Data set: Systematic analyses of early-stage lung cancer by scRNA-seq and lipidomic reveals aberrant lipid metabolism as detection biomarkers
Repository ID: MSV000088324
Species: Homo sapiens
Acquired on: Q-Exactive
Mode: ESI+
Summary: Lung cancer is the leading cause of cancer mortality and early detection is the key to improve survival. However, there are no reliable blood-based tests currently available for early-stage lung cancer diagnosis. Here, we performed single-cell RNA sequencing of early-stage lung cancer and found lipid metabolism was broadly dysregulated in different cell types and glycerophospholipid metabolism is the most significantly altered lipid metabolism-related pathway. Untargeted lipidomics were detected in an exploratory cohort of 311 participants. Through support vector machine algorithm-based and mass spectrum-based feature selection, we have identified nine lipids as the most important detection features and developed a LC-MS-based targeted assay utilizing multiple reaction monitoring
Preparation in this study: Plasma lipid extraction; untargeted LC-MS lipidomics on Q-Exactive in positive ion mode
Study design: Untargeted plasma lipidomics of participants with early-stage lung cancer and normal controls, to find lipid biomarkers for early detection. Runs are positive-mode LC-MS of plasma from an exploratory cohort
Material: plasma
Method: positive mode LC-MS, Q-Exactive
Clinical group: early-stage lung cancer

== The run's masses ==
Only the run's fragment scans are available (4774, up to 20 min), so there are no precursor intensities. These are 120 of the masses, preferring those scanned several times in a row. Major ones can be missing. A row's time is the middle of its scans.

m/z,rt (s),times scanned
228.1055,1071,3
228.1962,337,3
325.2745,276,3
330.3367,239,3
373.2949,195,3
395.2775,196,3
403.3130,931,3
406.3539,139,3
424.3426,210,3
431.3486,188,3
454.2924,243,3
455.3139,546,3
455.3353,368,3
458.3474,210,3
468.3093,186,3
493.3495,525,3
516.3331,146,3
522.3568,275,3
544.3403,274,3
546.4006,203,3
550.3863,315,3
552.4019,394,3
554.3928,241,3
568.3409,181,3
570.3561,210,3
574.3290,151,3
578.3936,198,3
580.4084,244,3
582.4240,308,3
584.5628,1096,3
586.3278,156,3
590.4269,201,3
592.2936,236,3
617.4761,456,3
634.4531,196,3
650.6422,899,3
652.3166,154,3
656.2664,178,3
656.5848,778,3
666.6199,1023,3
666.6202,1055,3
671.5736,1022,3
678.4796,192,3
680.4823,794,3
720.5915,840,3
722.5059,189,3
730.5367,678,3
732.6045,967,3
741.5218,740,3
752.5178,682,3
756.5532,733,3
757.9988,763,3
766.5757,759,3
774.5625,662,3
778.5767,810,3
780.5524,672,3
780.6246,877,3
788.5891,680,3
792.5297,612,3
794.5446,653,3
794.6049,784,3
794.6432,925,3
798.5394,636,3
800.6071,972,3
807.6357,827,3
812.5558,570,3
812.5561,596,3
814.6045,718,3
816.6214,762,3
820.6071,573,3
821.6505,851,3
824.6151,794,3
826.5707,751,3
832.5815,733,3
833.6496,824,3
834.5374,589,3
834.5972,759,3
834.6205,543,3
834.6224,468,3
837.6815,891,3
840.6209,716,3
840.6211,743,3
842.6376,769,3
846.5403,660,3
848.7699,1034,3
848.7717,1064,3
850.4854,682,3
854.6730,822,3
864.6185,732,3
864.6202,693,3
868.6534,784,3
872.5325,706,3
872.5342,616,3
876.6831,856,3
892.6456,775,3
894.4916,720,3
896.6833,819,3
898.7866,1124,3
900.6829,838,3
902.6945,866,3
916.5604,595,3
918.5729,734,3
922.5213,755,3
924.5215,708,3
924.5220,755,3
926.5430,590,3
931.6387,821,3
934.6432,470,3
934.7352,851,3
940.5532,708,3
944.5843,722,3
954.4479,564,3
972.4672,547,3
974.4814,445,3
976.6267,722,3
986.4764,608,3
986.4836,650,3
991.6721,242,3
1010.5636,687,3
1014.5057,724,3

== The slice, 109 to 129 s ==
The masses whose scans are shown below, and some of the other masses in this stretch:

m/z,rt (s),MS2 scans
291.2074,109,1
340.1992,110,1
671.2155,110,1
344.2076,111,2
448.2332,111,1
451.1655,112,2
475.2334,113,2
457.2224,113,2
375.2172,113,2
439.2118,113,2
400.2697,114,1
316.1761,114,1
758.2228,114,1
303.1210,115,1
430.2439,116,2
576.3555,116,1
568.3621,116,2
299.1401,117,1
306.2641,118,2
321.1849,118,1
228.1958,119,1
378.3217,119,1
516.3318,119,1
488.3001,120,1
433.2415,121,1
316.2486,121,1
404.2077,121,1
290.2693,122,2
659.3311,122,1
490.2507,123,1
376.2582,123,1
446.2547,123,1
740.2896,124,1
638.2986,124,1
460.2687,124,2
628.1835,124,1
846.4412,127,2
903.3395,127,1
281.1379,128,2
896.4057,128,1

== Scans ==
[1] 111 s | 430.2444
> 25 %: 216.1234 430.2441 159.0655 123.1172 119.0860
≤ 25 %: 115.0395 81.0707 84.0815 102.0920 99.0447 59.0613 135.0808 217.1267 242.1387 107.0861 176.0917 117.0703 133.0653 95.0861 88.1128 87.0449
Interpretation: [M+H]+ of C21H35NO8, probably COC(=O)CCC(=O)OCCN1C(C)(C)CC(OC(=O)CCC(=O)OC)CC1(C)C. Class: Carboxylic acids and derivatives.
Peaks:
81.0707: C6H9+
84.0815: C5H10N+ tetrahydropyridinium (piperidine type)
99.0447: C5H7O2+
102.0920: C5H12NO+
107.0861: C8H11+
115.0395: C5H7O3+ (piece *C(=O)CCC(=O)OC)
119.0860: C9H11+
123.1172: C9H15+
135.0808: C9H11O+
159.0655: C7H11O4+ (piece *CCOC(=O)CCC(=O)OC)
216.1234: C10H18NO4+
242.1387: C12H20NO4+ (loss of C9H16O4)
430.2441: C21H36NO8+ (precursor)
Possible structures for C21H35NO8 [M+H]+ (probability):
COC(=O)CCC(=O)OCCN1C(C)(C)CC(OC(=O)CCC(=O)OC)CC1(C)C 0.76
none of these 0.24

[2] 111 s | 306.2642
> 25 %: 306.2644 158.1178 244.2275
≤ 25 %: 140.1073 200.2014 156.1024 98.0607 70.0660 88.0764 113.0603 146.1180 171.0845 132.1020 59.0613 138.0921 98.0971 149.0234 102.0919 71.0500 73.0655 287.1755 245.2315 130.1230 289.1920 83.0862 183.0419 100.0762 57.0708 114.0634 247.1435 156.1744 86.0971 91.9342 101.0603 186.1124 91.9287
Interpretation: [M+H]+ of C16H35NO4; a weak lead is 2-[2-[2-(2-hydroxyethoxy)ethyl-octylamino]ethoxy]ethanol, CCCCCCCCN(CCOCCO)CCOCCO or something close to it.
Peaks:
57.0708: C4H9+
70.0660: C4H8N+
71.0500: C4H7O+
73.0655: C4H9O+
83.0862: C6H11+
88.0764: C4H10NO+
98.0607: C5H8NO+
98.0971: C6H12N+
100.0762: C5H10NO+
102.0919: C5H12NO+
113.0603: C6H9O2+
130.1230: C7H16NO+ (loss of C9H20O3)
132.1020: C6H14NO2+ (loss of C10H22O2)
138.0921: C8H12NO+
140.1073: C8H14NO+
146.1180: C7H16NO2+ (loss of C9H20O2)
156.1024: C8H14NO2+
156.1744: C10H22N+ (loss of C6H14O4)
158.1178: C8H16NO2+
200.2014: C12H26NO+ (loss of C4H10O3)
244.2275: C14H30NO2+ (loss of C2H6O2)
306.2644: C16H36NO4+ (precursor)
Possible structures for C16H35NO4 [M+H]+ (probability):
2-[2-[2-(2-hydroxyethoxy)ethyl-octylamino]ethoxy]ethanol, CCCCCCCCN(CCOCCO)CCOCCO 0.39
OCCCCCCCCCCN(CCO)CCOCCO (in silico) 0.04
none of these 0.57

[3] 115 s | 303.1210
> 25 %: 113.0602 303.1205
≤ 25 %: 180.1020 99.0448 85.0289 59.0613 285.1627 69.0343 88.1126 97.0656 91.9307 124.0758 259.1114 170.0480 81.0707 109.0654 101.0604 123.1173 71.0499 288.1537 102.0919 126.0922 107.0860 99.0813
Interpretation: By mass alone: 88.1126 C5H14N+, 85.0289 C4H5O2+, 59.0613 C2H7N2+.

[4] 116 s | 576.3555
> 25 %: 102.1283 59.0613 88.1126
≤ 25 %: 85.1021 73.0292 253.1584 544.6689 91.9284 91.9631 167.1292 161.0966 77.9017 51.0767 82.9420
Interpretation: By mass alone: 102.1283 C6H16N+, 88.1126 C5H14N+, 85.1021 C6H13+, 73.0292 C3H5O2+, 59.0613 C2H7N2+.

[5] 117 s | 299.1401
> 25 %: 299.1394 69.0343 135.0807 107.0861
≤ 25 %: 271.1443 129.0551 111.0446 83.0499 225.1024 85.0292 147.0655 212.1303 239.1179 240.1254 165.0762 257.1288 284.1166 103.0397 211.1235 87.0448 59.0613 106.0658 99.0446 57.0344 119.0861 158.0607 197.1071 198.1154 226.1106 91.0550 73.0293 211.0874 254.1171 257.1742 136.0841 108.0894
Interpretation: Tentative composition C17H19N2O3+. A better scan would help confirm this.
Peaks:
57.0344: C3H5O+
59.0613: C2H7N2+
69.0343: C4H5O+
73.0293: C3H5O2+
83.0499: C5H7O+
85.0292: C4H5O2+
87.0448: C4H7O2+
91.0550: C7H7+
99.0446: C5H7O2+
103.0397: C4H7O3+ (loss of C13H12N2)
106.0658: C7H8N+ (loss of C10H11NO3)
107.0861: C8H11+ (loss of C9H8N2O3)
111.0446: C6H7O2+ (loss of C11H12N2O)
119.0861: C9H11+ (loss of C8H8N2O3)
129.0551: C6H9O3+ (loss of C11H10N2)
135.0807: C9H11O+ (loss of C8H8N2O2)
158.0607: C10H8NO+ (loss of C7H11NO2)
197.1071: C13H13N2+ (loss of C4H6O3)
211.1235: C14H15N2+ (loss of C3H4O3)
225.1024: C14H13N2O+ (loss of C3H6O2)
239.1179: C15H15N2O+ (loss of C2H4O2)
240.1254: C15H16N2O+•
257.1288: C15H17N2O2+ (loss of C2H2O)
271.1443: C16H19N2O2+ (loss of CO)
284.1166: C16H16N2O3+•
299.1394: C17H19N2O3+ (precursor)

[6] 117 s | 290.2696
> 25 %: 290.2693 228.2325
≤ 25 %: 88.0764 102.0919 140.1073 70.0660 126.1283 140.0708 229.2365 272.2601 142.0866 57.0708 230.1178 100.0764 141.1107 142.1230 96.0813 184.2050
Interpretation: Likely 2-[decyl-[2-(2-hydroxyethoxy)ethyl]amino]ethanol, CCCCCCCCCCN(CCO)CCOCCO or a close isomer (C16H35NO3, [M+H]+).
Peaks:
57.0708: C4H9+
70.0660: C4H8N+
88.0764: C4H10NO+
100.0764: C5H10NO+
102.0919: C5H12NO+ (loss of C11H24O2)
126.1283: C8H16N+
140.1073: C8H14NO+
228.2325: C14H30NO+ (loss of C2H6O2)
272.2601: C16H34NO2+ (loss of H2O)
290.2693: C16H36NO3+ (precursor)

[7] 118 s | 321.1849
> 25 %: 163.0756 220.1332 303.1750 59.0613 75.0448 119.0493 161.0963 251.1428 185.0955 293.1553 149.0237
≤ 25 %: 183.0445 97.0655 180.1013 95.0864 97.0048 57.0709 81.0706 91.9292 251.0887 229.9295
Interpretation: Precursor loses H2O to 303.1750, C2H4 to 293.1553. By mass alone: 95.0864 C7H11+, 81.0706 C6H9+, 75.0448 C3H7O2+, 59.0613 C2H7N2+, 57.0709 C4H9+. Candidate ion formulas, none certain: C14H29N2O4S+, score 0.39.

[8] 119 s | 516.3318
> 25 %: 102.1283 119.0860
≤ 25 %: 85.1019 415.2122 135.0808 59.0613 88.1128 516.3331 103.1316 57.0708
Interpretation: Candidate ion formulas, none certain: C30H46NO6+, score 0.63. Under C30H46NO6+: peaks explained: 415.2122 C24H31O6+, 135.0808 C9H11O+, 119.0860 C9H11+, 102.1283 C6H16N+, 85.1019 C6H13+.

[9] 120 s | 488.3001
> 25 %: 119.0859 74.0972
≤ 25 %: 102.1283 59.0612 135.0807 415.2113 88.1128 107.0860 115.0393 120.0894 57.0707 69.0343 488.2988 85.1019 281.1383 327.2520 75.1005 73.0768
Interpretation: [M+Na]+ of C26H43NO6; best candidate, uncertain: glycocholic acid, CC(CCC(=O)NCC(=O)O)C1CCC2C3C(O)CC4CC(O)CCC4(C)C3CC(O)C12C. This ion alone may not settle the call.
Peaks:
74.0972: C4H12N+
88.1128: C5H14N+
102.1283: C6H16N+
107.0860: C8H11+
119.0859: C9H11+
135.0807: C9H11O+
415.2113: C22H32NaO6+ (loss of C4H11N)
488.2988: C26H43NNaO6+ (precursor)

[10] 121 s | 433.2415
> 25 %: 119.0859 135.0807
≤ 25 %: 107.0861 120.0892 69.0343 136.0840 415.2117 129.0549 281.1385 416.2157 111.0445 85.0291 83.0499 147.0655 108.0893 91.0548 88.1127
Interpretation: By mass alone: 119.0859 C9H11+, 107.0861 C8H11+. Candidate ion formulas, none certain: C22H33N4O5+, score 0.09.

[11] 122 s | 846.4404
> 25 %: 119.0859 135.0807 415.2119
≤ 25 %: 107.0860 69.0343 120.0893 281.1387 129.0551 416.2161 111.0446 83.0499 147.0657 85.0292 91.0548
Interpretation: By mass alone: 119.0859 C9H11+, 107.0860 C8H11+.

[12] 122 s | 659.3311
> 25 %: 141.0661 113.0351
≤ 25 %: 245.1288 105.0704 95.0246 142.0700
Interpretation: By mass alone: 141.0661 C6H9N2O2+, 105.0704 C8H9+.

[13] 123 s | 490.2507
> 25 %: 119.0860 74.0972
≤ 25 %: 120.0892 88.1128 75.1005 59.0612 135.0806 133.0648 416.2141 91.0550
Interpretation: By mass alone: 119.0860 C9H11+, 88.1128 C5H14N+, 74.0972 C4H12N+.

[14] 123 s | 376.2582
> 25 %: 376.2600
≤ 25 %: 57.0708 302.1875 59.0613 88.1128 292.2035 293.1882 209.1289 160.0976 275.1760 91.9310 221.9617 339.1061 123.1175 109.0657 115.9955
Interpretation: [M+H]+ of C21H33N3O3; a weak lead is CC(C)(C)C(=O)Nc1cc(NC(=O)C(C)(C)C)cc(NC(=O)C(C)(C)C)c1 or something close to it. Class: Benzene and substituted derivatives.
Peaks:
57.0708: C4H9+
59.0613: C2H7N2+
88.1128: C5H14N+
109.0657: C7H9O+
123.1175: C9H15+
160.0976: C7H14NO3+
209.1289: C11H17N2O2+ (loss of C10H17NO)
275.1760: C16H23N2O2+ (loss of C5H11NO)
292.2035: C16H26N3O2+ (loss of C5H8O)
293.1882: C16H25N2O3+ (loss of C5H9N)
302.1875: C17H24N3O2+ (loss of C4H10O)
376.2600: C21H34N3O3+ (precursor)
Possible structures for C21H33N3O3 [M+H]+ (probability):
CC(C)(C)C(=O)Nc1cc(NC(=O)C(C)(C)C)cc(NC(=O)C(C)(C)C)c1 0.41
CC(C)(C)C(=O)c1c(N)c(C(=O)C(C)(C)C)c(N)c(C(=O)C(C)(C)C)c1N 0.08
CC(C)(C)C(=O)Nc1cccc(NC(=O)C(C)(C)C)c1NC(=O)C(C)(C)C 0.06
CC(C)CC(=O)Nc1cc(NC(=O)C(C)(C)C)cc(NC(=O)C(C)(C)C)c1 0.04
CC(C)(C)C(=O)Nc1ccc(NC(=O)C(C)(C)C)c(NC(=O)C(C)(C)C)c1 0.03
none of these 0.38

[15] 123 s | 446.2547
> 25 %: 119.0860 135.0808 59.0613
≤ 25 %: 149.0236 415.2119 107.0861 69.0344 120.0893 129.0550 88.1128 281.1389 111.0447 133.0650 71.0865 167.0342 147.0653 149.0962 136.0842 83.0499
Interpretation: Likely formula C25H32O6 ([M+NH4]+, ion C25H36NO6+). A better scan would help confirm this.
Peaks:
69.0344: C4H5O+
107.0861: C8H11+
111.0447: C6H7O2+
119.0860: C9H11+
129.0550: C6H9O3+
135.0808: C9H11O+
149.0236: C8H5O3+
281.1389: C15H21O5+ (loss of C10H15NO)
415.2119: C24H31O6+ (loss of CH5N)
Possible structures for C25H32O6 [M+NH4]+ (probability):
Cc1ccc(C2OC(C(O)CO)C3OC(c4ccc(C)c(C)c4)OC(C)C3O2)cc1C 0.12
Cc1ccc(C2OC3COC(c4ccc(C(C)C)cc4)OC3C(C(O)CO)O2)cc1C 0.08
Cc1ccc(C2OCC3OC(c4ccc(C(C)C)cc4)OC(C(O)CO)C3O2)cc1C 0.05
none of these 0.75

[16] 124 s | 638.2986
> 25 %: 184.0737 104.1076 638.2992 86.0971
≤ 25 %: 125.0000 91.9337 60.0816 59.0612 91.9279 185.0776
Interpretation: By mass alone: 104.1076 C5H14NO+, 86.0971 C5H12N+.

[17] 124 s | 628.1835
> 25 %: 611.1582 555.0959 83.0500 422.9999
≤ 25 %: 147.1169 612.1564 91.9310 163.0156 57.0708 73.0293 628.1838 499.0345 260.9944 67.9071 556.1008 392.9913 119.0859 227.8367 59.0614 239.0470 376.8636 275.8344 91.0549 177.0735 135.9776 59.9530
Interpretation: Precursor loses NH3 to 611.1582. Candidate ion formulas, none certain: C22H34N3O18+, score 0.54. Under C22H34N3O18+: assigned product ions: 612.1564 C21H30N3O18+, 611.1582 C22H31N2O18+, 555.0959 C18H23N2O18+, 499.0345 C14H15N2O18+, 422.9999 C8H11N2O18+, 147.1169 C11H15+, 83.0500 C5H7O+, 73.0293 C3H5O2+, 57.0708 C4H9+.

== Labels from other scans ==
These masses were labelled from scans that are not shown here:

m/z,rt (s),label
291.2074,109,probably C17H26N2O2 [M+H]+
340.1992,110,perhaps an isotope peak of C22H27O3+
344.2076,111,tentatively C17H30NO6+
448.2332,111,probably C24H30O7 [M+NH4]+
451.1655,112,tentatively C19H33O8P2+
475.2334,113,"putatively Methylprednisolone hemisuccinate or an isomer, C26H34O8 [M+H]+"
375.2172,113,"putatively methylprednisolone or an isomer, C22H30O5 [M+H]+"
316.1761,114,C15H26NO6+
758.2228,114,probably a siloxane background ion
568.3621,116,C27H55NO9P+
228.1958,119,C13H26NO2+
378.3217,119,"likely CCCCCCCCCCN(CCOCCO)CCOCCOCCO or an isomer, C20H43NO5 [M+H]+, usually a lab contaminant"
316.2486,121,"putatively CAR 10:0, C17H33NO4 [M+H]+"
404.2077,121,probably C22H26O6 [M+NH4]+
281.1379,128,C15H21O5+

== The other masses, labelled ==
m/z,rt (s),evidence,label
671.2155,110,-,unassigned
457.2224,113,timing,probably [M+H-H2O]+ of the molecule that gives 475.2334 (putatively Methylprednisolone hemisuccinate or an isomer)
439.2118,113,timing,probably [M+H-2H2O]+ of the molecule that gives 475.2334 (putatively Methylprednisolone hemisuccinate or an isomer)
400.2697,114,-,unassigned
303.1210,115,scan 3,unassigned
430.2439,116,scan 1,"likely COC(=O)CCC(=O)OCCN1C(C)(C)CC(OC(=O)CCC(=O)OC)CC1(C)C, C21H35NO8 [M+H]+, usually a lab contaminant"
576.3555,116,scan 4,unassigned
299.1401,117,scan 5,tentatively C17H19N2O3+
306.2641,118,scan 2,"tentatively 2-[2-[2-(2-hydroxyethoxy)ethyl-octylamino]ethoxy]ethanol or an isomer, C16H35NO4 [M+H]+, usually a lab contaminant"
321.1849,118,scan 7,unassigned
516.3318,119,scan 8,unassigned
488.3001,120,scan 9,"tentatively glycocholic acid, C26H43NO6 [M+Na]+"
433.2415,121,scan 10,unassigned
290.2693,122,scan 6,"likely 2-[decyl-[2-(2-hydroxyethoxy)ethyl]amino]ethanol or an isomer, C16H35NO3 [M+H]+, usually a lab contaminant"
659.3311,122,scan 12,unassigned
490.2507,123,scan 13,unassigned
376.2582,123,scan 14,"tentatively CC(C)(C)C(=O)Nc1cc(NC(=O)C(C)(C)C)cc(NC(=O)C(C)(C)C)c1 or an isomer, C21H33N3O3 [M+H]+, usually a lab contaminant"
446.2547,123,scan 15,probably C25H32O6 [M+NH4]+
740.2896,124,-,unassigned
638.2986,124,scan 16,unassigned
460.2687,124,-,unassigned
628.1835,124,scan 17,unassigned
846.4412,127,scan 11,unassigned
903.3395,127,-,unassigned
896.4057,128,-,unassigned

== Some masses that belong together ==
- At 113 s, 3 masses probably come from one molecule, putatively Methylprednisolone hemisuccinate or an isomer (C26H34O8): 475.2334 [M+H]+, 457.2224 [M+H-H2O]+ and 439.2118 [M+H-2H2O]+.